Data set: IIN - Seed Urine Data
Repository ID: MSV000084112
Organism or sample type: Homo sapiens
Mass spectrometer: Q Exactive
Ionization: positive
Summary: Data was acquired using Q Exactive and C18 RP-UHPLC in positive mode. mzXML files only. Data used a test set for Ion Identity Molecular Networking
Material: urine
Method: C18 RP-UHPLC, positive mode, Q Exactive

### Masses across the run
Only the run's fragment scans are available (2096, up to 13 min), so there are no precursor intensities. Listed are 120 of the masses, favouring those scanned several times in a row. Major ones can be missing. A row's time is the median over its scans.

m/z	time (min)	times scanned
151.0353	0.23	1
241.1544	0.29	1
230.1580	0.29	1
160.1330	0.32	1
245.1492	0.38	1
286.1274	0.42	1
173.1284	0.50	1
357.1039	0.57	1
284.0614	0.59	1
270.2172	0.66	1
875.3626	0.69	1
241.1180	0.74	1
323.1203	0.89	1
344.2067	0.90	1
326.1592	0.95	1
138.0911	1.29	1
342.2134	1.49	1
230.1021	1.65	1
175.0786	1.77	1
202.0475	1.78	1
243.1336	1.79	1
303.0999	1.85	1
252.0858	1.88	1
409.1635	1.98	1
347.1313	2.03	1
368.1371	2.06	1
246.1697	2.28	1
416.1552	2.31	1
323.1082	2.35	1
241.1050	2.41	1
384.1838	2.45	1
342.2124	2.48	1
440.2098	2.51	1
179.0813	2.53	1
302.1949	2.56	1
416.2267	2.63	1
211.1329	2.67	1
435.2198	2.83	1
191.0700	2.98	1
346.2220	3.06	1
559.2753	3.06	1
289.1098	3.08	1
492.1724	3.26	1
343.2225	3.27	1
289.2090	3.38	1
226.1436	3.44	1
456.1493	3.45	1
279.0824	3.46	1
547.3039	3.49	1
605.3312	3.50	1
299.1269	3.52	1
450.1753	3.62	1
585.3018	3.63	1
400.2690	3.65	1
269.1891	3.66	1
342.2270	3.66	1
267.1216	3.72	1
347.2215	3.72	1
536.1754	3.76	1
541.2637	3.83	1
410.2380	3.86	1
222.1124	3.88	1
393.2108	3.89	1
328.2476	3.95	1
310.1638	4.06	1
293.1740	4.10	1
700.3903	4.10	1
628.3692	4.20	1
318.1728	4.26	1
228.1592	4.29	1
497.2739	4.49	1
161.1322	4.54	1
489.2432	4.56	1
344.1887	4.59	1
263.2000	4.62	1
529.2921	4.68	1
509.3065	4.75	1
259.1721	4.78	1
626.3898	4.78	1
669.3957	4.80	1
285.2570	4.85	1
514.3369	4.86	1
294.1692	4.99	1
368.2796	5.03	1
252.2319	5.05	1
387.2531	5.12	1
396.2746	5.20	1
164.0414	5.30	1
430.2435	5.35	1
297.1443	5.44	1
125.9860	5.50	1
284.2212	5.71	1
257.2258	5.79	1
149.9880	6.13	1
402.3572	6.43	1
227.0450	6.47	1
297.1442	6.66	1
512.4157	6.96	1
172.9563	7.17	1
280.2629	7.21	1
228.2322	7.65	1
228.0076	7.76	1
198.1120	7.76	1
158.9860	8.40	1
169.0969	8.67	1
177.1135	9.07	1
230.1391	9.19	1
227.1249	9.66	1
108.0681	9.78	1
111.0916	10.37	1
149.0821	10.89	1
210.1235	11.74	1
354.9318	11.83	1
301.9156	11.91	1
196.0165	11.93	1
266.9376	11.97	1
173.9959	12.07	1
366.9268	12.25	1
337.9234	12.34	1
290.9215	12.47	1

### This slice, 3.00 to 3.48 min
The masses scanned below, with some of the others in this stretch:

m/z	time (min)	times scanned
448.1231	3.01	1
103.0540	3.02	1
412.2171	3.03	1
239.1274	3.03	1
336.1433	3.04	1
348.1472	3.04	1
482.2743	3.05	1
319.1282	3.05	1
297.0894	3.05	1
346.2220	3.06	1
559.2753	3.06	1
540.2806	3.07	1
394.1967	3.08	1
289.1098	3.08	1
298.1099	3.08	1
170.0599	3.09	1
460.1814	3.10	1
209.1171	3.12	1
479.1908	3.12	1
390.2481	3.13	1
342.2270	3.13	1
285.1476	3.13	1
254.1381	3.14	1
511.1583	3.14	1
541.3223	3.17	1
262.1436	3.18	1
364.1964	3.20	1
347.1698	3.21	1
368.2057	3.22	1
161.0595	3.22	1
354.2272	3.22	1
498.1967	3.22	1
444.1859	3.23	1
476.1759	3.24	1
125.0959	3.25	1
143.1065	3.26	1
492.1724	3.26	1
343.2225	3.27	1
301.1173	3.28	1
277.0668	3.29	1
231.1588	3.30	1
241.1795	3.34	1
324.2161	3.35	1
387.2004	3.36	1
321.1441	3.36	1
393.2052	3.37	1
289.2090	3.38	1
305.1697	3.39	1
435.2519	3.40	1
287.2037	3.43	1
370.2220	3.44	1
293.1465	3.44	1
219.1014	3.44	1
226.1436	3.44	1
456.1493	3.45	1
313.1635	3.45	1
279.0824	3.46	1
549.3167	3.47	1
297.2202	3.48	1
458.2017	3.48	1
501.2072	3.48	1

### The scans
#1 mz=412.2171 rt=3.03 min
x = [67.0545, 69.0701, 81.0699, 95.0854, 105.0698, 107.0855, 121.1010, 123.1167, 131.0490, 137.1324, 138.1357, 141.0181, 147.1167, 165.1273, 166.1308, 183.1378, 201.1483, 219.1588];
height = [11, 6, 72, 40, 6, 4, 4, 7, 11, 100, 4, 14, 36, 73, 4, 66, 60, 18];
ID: Ion C17H34NO10+, likely [M+NH4]+ of C17H30O10; structure open. Estimated probability 0.99. Likely class: Fatty Acyls.
Annotated peaks:
67.0545 C5H7+
69.0701 C5H9+
81.0699 C6H9+
95.0854 C7H11+
105.0698 C8H9+
107.0855 C8H11+
121.1010 C9H13+
123.1167 C9H15+
131.0490 C9H7O+
137.1324 C10H17+
141.0181 C6H5O4+
147.1167 C11H15+
165.1273 C11H17O+
183.1378 C11H19O2+
201.1483 C11H21O3+
219.1588 C11H23O4+

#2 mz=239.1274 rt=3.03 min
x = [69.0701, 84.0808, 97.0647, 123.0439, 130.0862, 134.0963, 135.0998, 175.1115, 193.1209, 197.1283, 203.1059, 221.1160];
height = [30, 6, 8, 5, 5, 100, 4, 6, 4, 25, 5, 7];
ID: Composition C13H19O4+; not identified further. Another ion of the same compound would help confirm this. Some main peaks are unassigned, so the spectrum may be mixed.

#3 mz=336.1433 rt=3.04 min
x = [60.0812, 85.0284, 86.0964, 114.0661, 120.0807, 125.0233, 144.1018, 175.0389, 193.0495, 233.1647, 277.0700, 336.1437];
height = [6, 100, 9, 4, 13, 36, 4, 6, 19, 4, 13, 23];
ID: Ion C17H22NO6+, likely [M+H]+ of C17H21NO6; structure open. Estimated probability 0.79.
Annotated peaks:
60.0812 C3H10N+
85.0284 C4H5O2+
86.0964 C5H12N+
120.0807 C8H10N+
125.0233 C6H5O3+
175.0389 C10H7O3+
193.0495 C10H9O4+
277.0700 C14H13O6+ loss of C3H9N
336.1437 C17H22NO6+ (precursor)
Ranked candidates for C17H21NO6 [M+H]+:
C[N+](C)(C)CC(CC(=O)[O-])OC(=O)c1ccc(Cc2ccco2)o1 (in silico): 0.17
C[N+](C)(C)CC(CC(=O)[O-])OC(=O)C=CC=CC(=O)c1ccco1 (in silico): 0.03
other: 0.80

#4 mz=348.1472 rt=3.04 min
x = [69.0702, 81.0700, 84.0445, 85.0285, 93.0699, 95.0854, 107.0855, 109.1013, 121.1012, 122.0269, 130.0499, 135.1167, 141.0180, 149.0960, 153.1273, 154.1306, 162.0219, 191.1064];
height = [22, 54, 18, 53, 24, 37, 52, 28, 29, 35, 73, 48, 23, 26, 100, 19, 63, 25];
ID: Candidate ion formulas, none certain: C15H26NO6S+, score 0.78. Assuming C15H26NO6S+: fragment formulas: 191.1064 C12H15O2+, 162.0219 C5H8NO3S+, 153.1273 C10H17O+, 149.0960 C10H13O+, 141.0180 C6H5O4+, 135.1167 C10H15+, 130.0499 C5H8NO3+, 122.0269 C3H8NO2S+, 121.1012 C9H13+, 109.1013 C8H13+, 107.0855 C8H11+, 95.0854 C7H11+, 93.0699 C7H9+, 85.0285 C4H5O2+, 84.0445 C4H6NO+, 81.0700 C6H9+, 69.0702 C5H9+.

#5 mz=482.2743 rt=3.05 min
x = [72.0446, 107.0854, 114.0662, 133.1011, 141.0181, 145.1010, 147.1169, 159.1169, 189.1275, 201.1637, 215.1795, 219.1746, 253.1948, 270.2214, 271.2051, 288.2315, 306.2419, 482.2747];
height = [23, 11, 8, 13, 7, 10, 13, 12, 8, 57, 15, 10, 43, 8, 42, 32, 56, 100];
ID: Ion C25H40NO8+, likely [M+H]+ of C25H39NO8; structure open. Estimated probability 0.89. Likely class: Steroids and steroid derivatives.
Annotated peaks:
72.0446 C3H6NO+
107.0854 C8H11+
133.1011 C10H13+
141.0181 C6H5O4+
145.1010 C11H13+
147.1169 C11H15+
159.1169 C12H15+
189.1275 C13H17O+
201.1637 C15H21+
215.1795 C16H23+
219.1746 C15H23O+
253.1948 C19H25+
270.2214 C19H28N+
271.2051 C19H27O+
288.2315 C19H30NO+
306.2419 C19H32NO2+
482.2747 C25H40NO8+ (precursor)

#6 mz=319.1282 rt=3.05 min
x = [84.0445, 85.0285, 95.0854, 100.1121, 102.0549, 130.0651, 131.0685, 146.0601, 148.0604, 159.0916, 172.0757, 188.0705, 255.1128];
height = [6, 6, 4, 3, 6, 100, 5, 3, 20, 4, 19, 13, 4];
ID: [M+H]+ of C16H18N2O5, probably 2-[3-(1H-indol-3-yl)propanoylamino]pentanedioic acid, O=C(O)CCC(NC(=O)CCc1c[nH]c2ccccc12)C(=O)O. Estimated probability 0.73. Likely class: Carboxylic acids and derivatives.
Annotated peaks:
84.0445 C4H6NO+
85.0285 C4H5O2+
95.0854 C7H11+
102.0549 C4H8NO2+
130.0651 C9H8N+ indolylmethyl (quinolinium)
148.0604 C5H10NO4+ (*NC(CCC(=O)O)C(=O)O)
159.0916 C10H11N2+
172.0757 C11H10NO+ (*C(=O)CCc1c[nH]c2ccccc12)
188.0705 C11H10NO2+
255.1128 C15H15N2O2+ loss of CH2O2 + H2O
Ranked candidates for C16H18N2O5 [M+H]+:
2-[3-(1H-indol-3-yl)propanoylamino]pentanedioic acid, O=C(O)CCC(NC(=O)CCc1c[nH]c2ccccc12)C(=O)O: 0.73
2-(3-indol-1-ylpropanoylamino)pentanedioic acid, O=C(O)CCC(NC(=O)CCn1ccc2ccccc21)C(=O)O: 0.04
other: 0.23

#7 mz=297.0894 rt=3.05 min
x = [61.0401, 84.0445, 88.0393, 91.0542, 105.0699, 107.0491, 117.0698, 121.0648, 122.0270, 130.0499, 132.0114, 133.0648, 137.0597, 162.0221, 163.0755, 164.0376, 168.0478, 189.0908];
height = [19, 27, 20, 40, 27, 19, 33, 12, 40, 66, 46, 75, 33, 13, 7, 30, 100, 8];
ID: Neutral losses: C5H7NO3 to 168.0478. Low-mass fragments fit 130.0499 C5H8NO3+, 121.0648 C8H9O+, 117.0698 C9H9+, 107.0491 C7H7O+, 105.0699 C8H9+, 91.0542 C7H7+, 88.0393 C3H6NO2+, 84.0445 C4H6NO+. Possible markers: 91.0542 (benzyl or tropylium), 84.0445 (glutamate or glutamine fragment). Candidate ion formulas, none certain: C13H17N2O4S+, score 0.36.

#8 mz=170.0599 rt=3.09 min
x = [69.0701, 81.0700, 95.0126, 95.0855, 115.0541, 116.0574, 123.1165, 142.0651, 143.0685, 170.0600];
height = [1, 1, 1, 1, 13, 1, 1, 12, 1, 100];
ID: Composition C11H8NO+; not identified further. Estimated probability 1.00.
Annotated peaks:
115.0541 C9H7+ loss of C2HNO
142.0651 C10H8N+ loss of CO
170.0600 C11H8NO+ (precursor)

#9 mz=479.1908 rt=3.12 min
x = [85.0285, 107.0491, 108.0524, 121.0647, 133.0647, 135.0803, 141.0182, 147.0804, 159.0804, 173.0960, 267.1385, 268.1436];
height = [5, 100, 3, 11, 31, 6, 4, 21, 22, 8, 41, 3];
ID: Ion C24H31O10+, likely [M+H]+ of C24H30O10; structure open. Estimated probability 0.96. Likely class: Lignan glycosides.
Annotated peaks:
85.0285 C4H5O2+
107.0491 C7H7O+
121.0647 C8H9O+
133.0647 C9H9O+
135.0803 C9H11O+
141.0182 C6H5O4+
147.0804 C10H11O+
159.0804 C11H11O+
173.0960 C12H13O+
267.1385 C18H19O2+
Ranked candidates for C24H30O10 [M+H]+:
Enterodiol glucuronide, O=C(O)C1OC(Oc2cccc(CC(CO)C(CO)Cc3cccc(O)c3)c2)C(O)C(O)C1O: 0.11
other: 0.89

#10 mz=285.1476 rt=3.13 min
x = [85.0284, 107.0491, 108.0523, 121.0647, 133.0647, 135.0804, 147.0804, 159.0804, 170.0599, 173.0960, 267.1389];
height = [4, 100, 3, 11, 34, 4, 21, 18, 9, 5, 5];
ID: [M+H-H2O]+, C18H22O4, OCC(Cc1cccc(O)c1)C(CO)Cc1cccc(O)c1, Enterodiol [level 2]. Class: Lignans, neolignans and related compounds > Dibenzylbutane lignans.
Annotated peaks:
107.0491 C7H7O+ (*Cc1cccc(O)c1)
121.0647 C8H9O+
133.0647 C9H9O+
135.0804 C9H11O+
147.0804 C10H11O+
159.0804 C11H11O+
173.0960 C12H13O+
267.1389 C18H19O2+ loss of H2O

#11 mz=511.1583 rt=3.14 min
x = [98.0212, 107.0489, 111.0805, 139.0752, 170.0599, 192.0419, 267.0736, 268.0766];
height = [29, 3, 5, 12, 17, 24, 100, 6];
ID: Composition C26H24N4NaO6+; not identified further. Estimated probability 0.92.
Annotated peaks:
98.0212 C2H5NNaO2+
111.0805 C7H11O+
139.0752 C8H11O2+
170.0599 C11H8NO+
192.0419 C11H7NNaO+
267.0736 C13H12N2NaO3+

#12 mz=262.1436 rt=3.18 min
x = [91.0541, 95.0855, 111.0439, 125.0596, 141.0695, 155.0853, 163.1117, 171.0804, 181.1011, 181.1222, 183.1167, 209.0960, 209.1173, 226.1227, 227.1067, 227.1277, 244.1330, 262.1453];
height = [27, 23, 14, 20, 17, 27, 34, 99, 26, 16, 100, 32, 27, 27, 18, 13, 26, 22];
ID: Composition C15H20NO3+; not identified further. Estimated probability 0.99.
Annotated peaks:
91.0541 C7H7+
95.0855 C7H11+
111.0439 C6H7O2+
125.0596 C7H9O2+
141.0695 C11H9+
155.0853 C12H11+
163.1117 C11H15O+ loss of C4H5NO2
171.0804 C12H11O+ loss of C3H9NO2
181.1011 C14H13+
181.1222 C11H17O2+ loss of C4H3NO
183.1167 C14H15+ loss of CH5NO3
209.0960 C15H13O+ loss of 2 H2O + NH3
209.1173 C12H17O3+ loss of C3H3N
226.1227 C15H16NO+ loss of 2 H2O
227.1067 C15H15O2+ loss of H2O + NH3
244.1330 C15H18NO2+ loss of H2O
262.1453 C15H20NO3+ (precursor)

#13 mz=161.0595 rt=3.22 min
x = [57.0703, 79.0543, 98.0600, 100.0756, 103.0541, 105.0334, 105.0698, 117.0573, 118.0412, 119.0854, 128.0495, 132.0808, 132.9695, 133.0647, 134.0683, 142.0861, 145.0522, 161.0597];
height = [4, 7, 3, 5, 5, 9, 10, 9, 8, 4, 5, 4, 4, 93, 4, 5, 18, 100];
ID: Composition C10H9O2+; not identified further. Estimated probability 1.00.
Annotated peaks:
79.0543 C6H7+ loss of C4H2O2
103.0541 C8H7+ loss of C2H2O2
105.0334 C7H5O+ loss of C3H4O
105.0698 C8H9+ loss of C2O2
133.0647 C9H9O+ loss of CO
161.0597 C10H9O2+ (precursor)
Ranked candidates for C10H10O3 [M+H-H2O]+:
4-Methoxycinnamic acid, COc1ccc(C=CC(=O)O)cc1: 0.28
Methyl 4-hydroxycinnamate, COC(=O)C=Cc1ccc(O)cc1: 0.04
other: 0.68

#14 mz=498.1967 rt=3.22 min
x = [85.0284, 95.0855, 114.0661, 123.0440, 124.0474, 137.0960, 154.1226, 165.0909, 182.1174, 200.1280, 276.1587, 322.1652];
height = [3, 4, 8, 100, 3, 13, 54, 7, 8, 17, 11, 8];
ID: Ion C23H32NO11+, likely [M+H]+ of C23H31NO11; structure open. Estimated probability 0.97. Likely class: Organooxygen compounds.
Annotated peaks:
123.0440 C7H7O2+
137.0960 C9H13O+
154.1226 C9H16NO+
165.0909 C10H13O2+
182.1174 C10H16NO2+
200.1280 C10H18NO3+
276.1587 C16H22NO3+
322.1652 C17H24NO5+

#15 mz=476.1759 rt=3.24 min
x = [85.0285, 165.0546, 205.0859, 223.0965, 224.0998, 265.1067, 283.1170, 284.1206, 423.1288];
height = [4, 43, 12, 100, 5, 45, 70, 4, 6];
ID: Ion C20H30NO12+, likely [M+NH4]+ of C20H26O12; structure open. Estimated probability 0.99.
Annotated peaks:
165.0546 C9H9O3+
205.0859 C12H13O3+
223.0965 C12H15O4+
265.1067 C14H17O5+
283.1170 C14H19O6+
423.1288 C20H23O10+ loss of 2 H2O + NH3

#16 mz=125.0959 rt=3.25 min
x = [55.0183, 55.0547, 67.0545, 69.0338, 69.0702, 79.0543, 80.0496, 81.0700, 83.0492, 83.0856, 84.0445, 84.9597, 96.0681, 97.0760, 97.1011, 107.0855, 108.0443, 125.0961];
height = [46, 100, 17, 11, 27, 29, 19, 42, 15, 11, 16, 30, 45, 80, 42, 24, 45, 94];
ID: Composition C8H13O+; not identified further. Estimated probability 1.00.
Annotated peaks:
55.0183 C3H3O+ loss of C5H10
55.0547 C4H7+ loss of C4H6O
67.0545 C5H7+ loss of C3H6O
69.0338 C4H5O+ loss of C4H8
69.0702 C5H9+ loss of C3H4O
79.0543 C6H7+ loss of C2H6O
81.0700 C6H9+ loss of C2H4O
83.0492 C5H7O+ loss of C3H6
83.0856 C6H11+ loss of C2H2O
97.1011 C7H13+ loss of CO
107.0855 C8H11+ loss of H2O
125.0961 C8H13O+ (precursor)

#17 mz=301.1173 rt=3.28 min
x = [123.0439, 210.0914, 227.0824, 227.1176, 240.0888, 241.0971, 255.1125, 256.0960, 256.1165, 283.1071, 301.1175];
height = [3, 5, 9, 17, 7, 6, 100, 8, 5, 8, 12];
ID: Ion C16H17N2O4+, likely [M+H]+ of C16H16N2O4; structure open. Estimated probability 0.81.
Annotated peaks:
210.0914 C14H12NO+ loss of C2H5NO3
227.0824 C13H11N2O2+ loss of C3H6O2
227.1176 C14H15N2O+ loss of C2H2O3
241.0971 C14H13N2O2+ loss of C2H4O2
255.1125 C15H15N2O2+ loss of CH2O2
256.0960 C15H14NO3+ loss of CH3NO
283.1071 C16H15N2O3+ loss of H2O
301.1175 C16H17N2O4+ (precursor)
Ranked candidates for C16H16N2O4 [M+H]+:
C=CC1=C(C)C(=CC2=C(C)C(=CCC(=O)O)C(=O)N2)NC1=O (in silico): 0.05
C=CC1=C(C)C(=O)NC1=CC1=C(C)C(=CCC(=O)O)C(=O)N1 (in silico): 0.05
other: 0.90

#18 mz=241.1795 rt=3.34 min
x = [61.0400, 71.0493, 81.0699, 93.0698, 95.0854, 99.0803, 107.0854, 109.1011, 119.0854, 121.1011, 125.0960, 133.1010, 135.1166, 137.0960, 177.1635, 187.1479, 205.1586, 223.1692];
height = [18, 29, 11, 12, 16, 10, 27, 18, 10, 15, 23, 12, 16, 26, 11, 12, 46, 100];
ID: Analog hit: FA 18:2;O | [M+H]+ | delta -56.0626 | -C4H8. Likely C14H24O3, observed as [M+H]+. The link is tentative.
Annotated peaks:
71.0493 C4H7O+
81.0699 C6H9+
93.0698 C7H9+
95.0854 C7H11+
99.0803 C6H11O+
107.0854 C8H11+
109.1011 C8H13+
119.0854 C9H11+
121.1011 C9H13+
125.0960 C8H13O+
135.1166 C10H15+
177.1635 C13H21+ loss of CH2O2 + H2O
187.1479 C14H19+ loss of 3 H2O
205.1586 C14H21O+ loss of 2 H2O
223.1692 C14H23O2+ loss of H2O

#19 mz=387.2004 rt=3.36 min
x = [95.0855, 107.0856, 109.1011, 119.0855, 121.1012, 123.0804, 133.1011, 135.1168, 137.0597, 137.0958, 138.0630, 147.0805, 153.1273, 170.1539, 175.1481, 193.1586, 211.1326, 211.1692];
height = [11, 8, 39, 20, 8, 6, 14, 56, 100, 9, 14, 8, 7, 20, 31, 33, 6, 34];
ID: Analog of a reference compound (CC1=C(CCC(C)OC2OC(CO)C(O)C(O)C2O)C(C)(C)CC(=O)C1); mass difference +13.9793, +O -H2. Formula C19H30O8, [M+H]+. Probably CH2 oxidized to a carbonyl; the site is not known. The link is tentative.
Annotated peaks:
95.0855 C7H11+
107.0856 C8H11+
109.1011 C8H13+
119.0855 C9H11+
121.1012 C9H13+
123.0804 C8H11O+
133.1011 C10H13+
135.1168 C10H15+
137.0597 C8H9O2+
137.0958 C9H13O+
147.0805 C10H11O+
153.1273 C10H17O+
175.1481 C13H19+
193.1586 C13H21O+
211.1692 C13H23O2+

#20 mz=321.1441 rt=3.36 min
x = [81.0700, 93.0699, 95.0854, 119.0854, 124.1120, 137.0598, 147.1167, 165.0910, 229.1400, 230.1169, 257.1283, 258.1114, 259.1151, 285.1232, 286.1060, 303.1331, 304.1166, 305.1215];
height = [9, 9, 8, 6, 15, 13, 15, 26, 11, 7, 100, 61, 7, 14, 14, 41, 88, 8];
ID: Composition C16H21N2O5+; not identified further. Estimated probability 0.97.
Annotated peaks:
81.0700 C6H9+
93.0699 C7H9+
95.0854 C7H11+
119.0854 C9H11+
124.1120 C8H14N+
137.0598 C8H9O2+
147.1167 C11H15+
165.0910 C10H13O2+
230.1169 C14H16NO2+ loss of C2H5NO3
257.1283 C15H17N2O2+ loss of CH2O2 + H2O
258.1114 C15H16NO3+ loss of CH5NO2
285.1232 C16H17N2O3+ loss of 2 H2O
286.1060 C16H16NO4+ loss of H2O + NH3
303.1331 C16H19N2O4+ loss of H2O
304.1166 C16H18NO5+ loss of NH3

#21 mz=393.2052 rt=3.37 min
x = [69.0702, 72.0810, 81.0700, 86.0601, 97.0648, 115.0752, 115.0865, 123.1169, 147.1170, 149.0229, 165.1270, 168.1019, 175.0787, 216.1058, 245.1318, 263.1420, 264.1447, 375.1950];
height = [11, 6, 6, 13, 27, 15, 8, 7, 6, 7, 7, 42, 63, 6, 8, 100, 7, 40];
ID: Ion C17H33N2O6S+, likely [M+H]+ of C17H32N2O6S; structure open. Estimated probability 0.99.
Annotated peaks:
69.0702 C5H9+
72.0810 C4H10N+
81.0700 C6H9+
86.0601 C4H8NO+
97.0648 C6H9O+
115.0752 C6H11O2+
115.0865 C5H11N2O+
123.1169 C9H15+
147.1170 C11H15+
149.0229 C8H5O3+
165.1270 C11H17O+
168.1019 C9H14NO2+
175.0787 C8H15O2S+
216.1058 C10H18NO2S+
245.1318 C11H21N2O2S+
263.1420 C11H23N2O3S+
375.1950 C17H31N2O5S+ loss of H2O

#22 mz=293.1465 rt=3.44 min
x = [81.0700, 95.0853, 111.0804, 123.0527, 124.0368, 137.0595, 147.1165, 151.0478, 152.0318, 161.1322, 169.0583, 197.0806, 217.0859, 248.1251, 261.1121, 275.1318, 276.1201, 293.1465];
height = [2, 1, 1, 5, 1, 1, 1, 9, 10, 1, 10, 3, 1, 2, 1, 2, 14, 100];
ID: Level 3: related to the [M+Na]+ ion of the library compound, CCCC(=O)NC(CCC(N)=O)C(=O)O, with +C4H6 (+54.0470 Da). Ion C13H22N2NaO4+, neutral C13H22N2O4. Treat the relationship as a lead only.
Annotated peaks:
123.0527 C4H8N2NaO+
124.0368 C4H7NNaO2+
151.0478 C5H8N2NaO2+
152.0318 C5H7NNaO3+
169.0583 C5H10N2NaO3+
248.1251 C12H19NNaO3+ loss of CH3NO
276.1201 C13H19NNaO4+ loss of NH3
293.1465 C13H22N2NaO4+ (precursor)

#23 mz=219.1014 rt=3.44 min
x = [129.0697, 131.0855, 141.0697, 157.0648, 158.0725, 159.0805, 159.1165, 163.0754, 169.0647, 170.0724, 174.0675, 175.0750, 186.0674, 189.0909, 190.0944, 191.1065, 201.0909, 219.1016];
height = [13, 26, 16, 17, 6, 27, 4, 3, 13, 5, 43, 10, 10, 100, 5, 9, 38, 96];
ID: Composition C13H15O3+; not identified further. Estimated probability 1.00.
Annotated peaks:
129.0697 C10H9+ loss of C3H6O3
131.0855 C10H11+ loss of C3H4O3
141.0697 C11H9+ loss of C2H6O3
157.0648 C11H9O+ loss of C2H6O2
159.0805 C11H11O+ loss of C2H4O2
169.0647 C12H9O+
174.0675 C11H10O2+•
175.0750 C11H11O2+ loss of C2H4O
189.0909 C12H13O2+ loss of CH2O
191.1065 C12H15O2+ loss of CO
201.0909 C13H13O2+ loss of H2O
219.1016 C13H15O3+ (precursor)

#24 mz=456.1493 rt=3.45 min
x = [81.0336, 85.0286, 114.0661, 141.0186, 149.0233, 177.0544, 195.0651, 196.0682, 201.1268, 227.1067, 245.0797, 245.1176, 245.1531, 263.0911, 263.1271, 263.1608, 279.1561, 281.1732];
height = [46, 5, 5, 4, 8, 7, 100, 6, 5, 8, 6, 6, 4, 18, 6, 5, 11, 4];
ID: Ion C20H26NO11+, likely [M+NH4]+ of C20H22O11; structure open. Estimated probability 0.94.
Annotated peaks:
81.0336 C5H5O+
85.0286 C4H5O2+
141.0186 C6H5O4+
149.0233 C8H5O3+
177.0544 C10H9O3+
195.0651 C10H11O4+
201.1268 C14H17O+
227.1067 C15H15O2+
245.0797 C14H13O4+
245.1176 C15H17O3+
245.1531 C16H21O2+
263.0911 C14H15O5+
263.1271 C15H19O4+

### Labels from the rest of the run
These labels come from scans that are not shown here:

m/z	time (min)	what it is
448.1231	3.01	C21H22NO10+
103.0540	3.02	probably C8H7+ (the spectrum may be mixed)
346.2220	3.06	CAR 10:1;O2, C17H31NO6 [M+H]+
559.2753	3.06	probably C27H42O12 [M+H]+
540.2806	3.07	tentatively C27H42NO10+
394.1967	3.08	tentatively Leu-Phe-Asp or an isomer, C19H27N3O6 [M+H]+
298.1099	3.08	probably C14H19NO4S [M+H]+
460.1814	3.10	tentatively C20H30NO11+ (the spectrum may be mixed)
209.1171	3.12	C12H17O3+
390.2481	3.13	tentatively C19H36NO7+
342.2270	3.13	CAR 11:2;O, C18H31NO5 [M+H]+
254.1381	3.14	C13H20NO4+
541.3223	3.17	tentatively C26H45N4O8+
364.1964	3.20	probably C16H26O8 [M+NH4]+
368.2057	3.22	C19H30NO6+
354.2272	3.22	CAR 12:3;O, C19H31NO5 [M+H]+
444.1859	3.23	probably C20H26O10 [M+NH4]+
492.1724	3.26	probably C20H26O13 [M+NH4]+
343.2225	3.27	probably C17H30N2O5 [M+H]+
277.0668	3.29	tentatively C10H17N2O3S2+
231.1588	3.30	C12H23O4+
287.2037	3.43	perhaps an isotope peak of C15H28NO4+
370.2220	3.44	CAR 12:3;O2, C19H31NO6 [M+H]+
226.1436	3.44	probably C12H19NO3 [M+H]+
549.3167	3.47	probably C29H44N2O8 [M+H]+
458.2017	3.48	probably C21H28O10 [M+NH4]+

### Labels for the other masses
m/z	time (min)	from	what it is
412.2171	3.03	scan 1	probably C17H30O10 [M+NH4]+
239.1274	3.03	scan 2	probably C13H19O4+ (the spectrum may be mixed)
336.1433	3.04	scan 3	probably C17H21NO6 [M+H]+
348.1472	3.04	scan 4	not assigned
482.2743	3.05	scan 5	probably C25H39NO8 [M+H]+
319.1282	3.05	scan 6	likely 2-[3-(1H-indol-3-yl)propanoylamino]pentanedioic acid, C16H18N2O5 [M+H]+
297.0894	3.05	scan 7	not assigned
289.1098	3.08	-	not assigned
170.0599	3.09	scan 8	C11H8NO+
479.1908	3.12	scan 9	probably C24H30O10 [M+H]+
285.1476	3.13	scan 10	putatively Enterodiol, C18H22O4 [M+H-H2O]+
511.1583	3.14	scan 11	C26H24N4NaO6+
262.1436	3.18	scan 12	C15H20NO3+
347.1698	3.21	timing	probably [M+H]+ of the molecule that gives 364.1964 (C16H26O8)
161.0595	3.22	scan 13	C10H9O2+
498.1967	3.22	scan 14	probably C23H31NO11 [M+H]+
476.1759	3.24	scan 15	probably C20H26O12 [M+NH4]+
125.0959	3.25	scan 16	C8H13O+
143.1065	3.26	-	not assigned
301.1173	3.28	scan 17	probably C16H16N2O4 [M+H]+
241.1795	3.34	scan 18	probably C14H24O3 [M+H]+
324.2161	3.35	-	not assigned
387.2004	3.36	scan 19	probably C19H30O8 [M+H]+
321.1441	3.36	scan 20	C16H21N2O5+
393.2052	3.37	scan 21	probably C17H32N2O6S [M+H]+
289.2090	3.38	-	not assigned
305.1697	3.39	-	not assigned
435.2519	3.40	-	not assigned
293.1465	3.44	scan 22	probably C13H22N2O4 [M+Na]+
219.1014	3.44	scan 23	C13H15O3+
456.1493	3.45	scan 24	probably C20H22O11 [M+NH4]+
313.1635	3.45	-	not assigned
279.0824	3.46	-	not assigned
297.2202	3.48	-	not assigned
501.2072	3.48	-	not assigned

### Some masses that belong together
- At 3.20 min, 2 masses probably come from one molecule, C16H26O8: 364.1964 [M+NH4]+ and 347.1698 [M+H]+.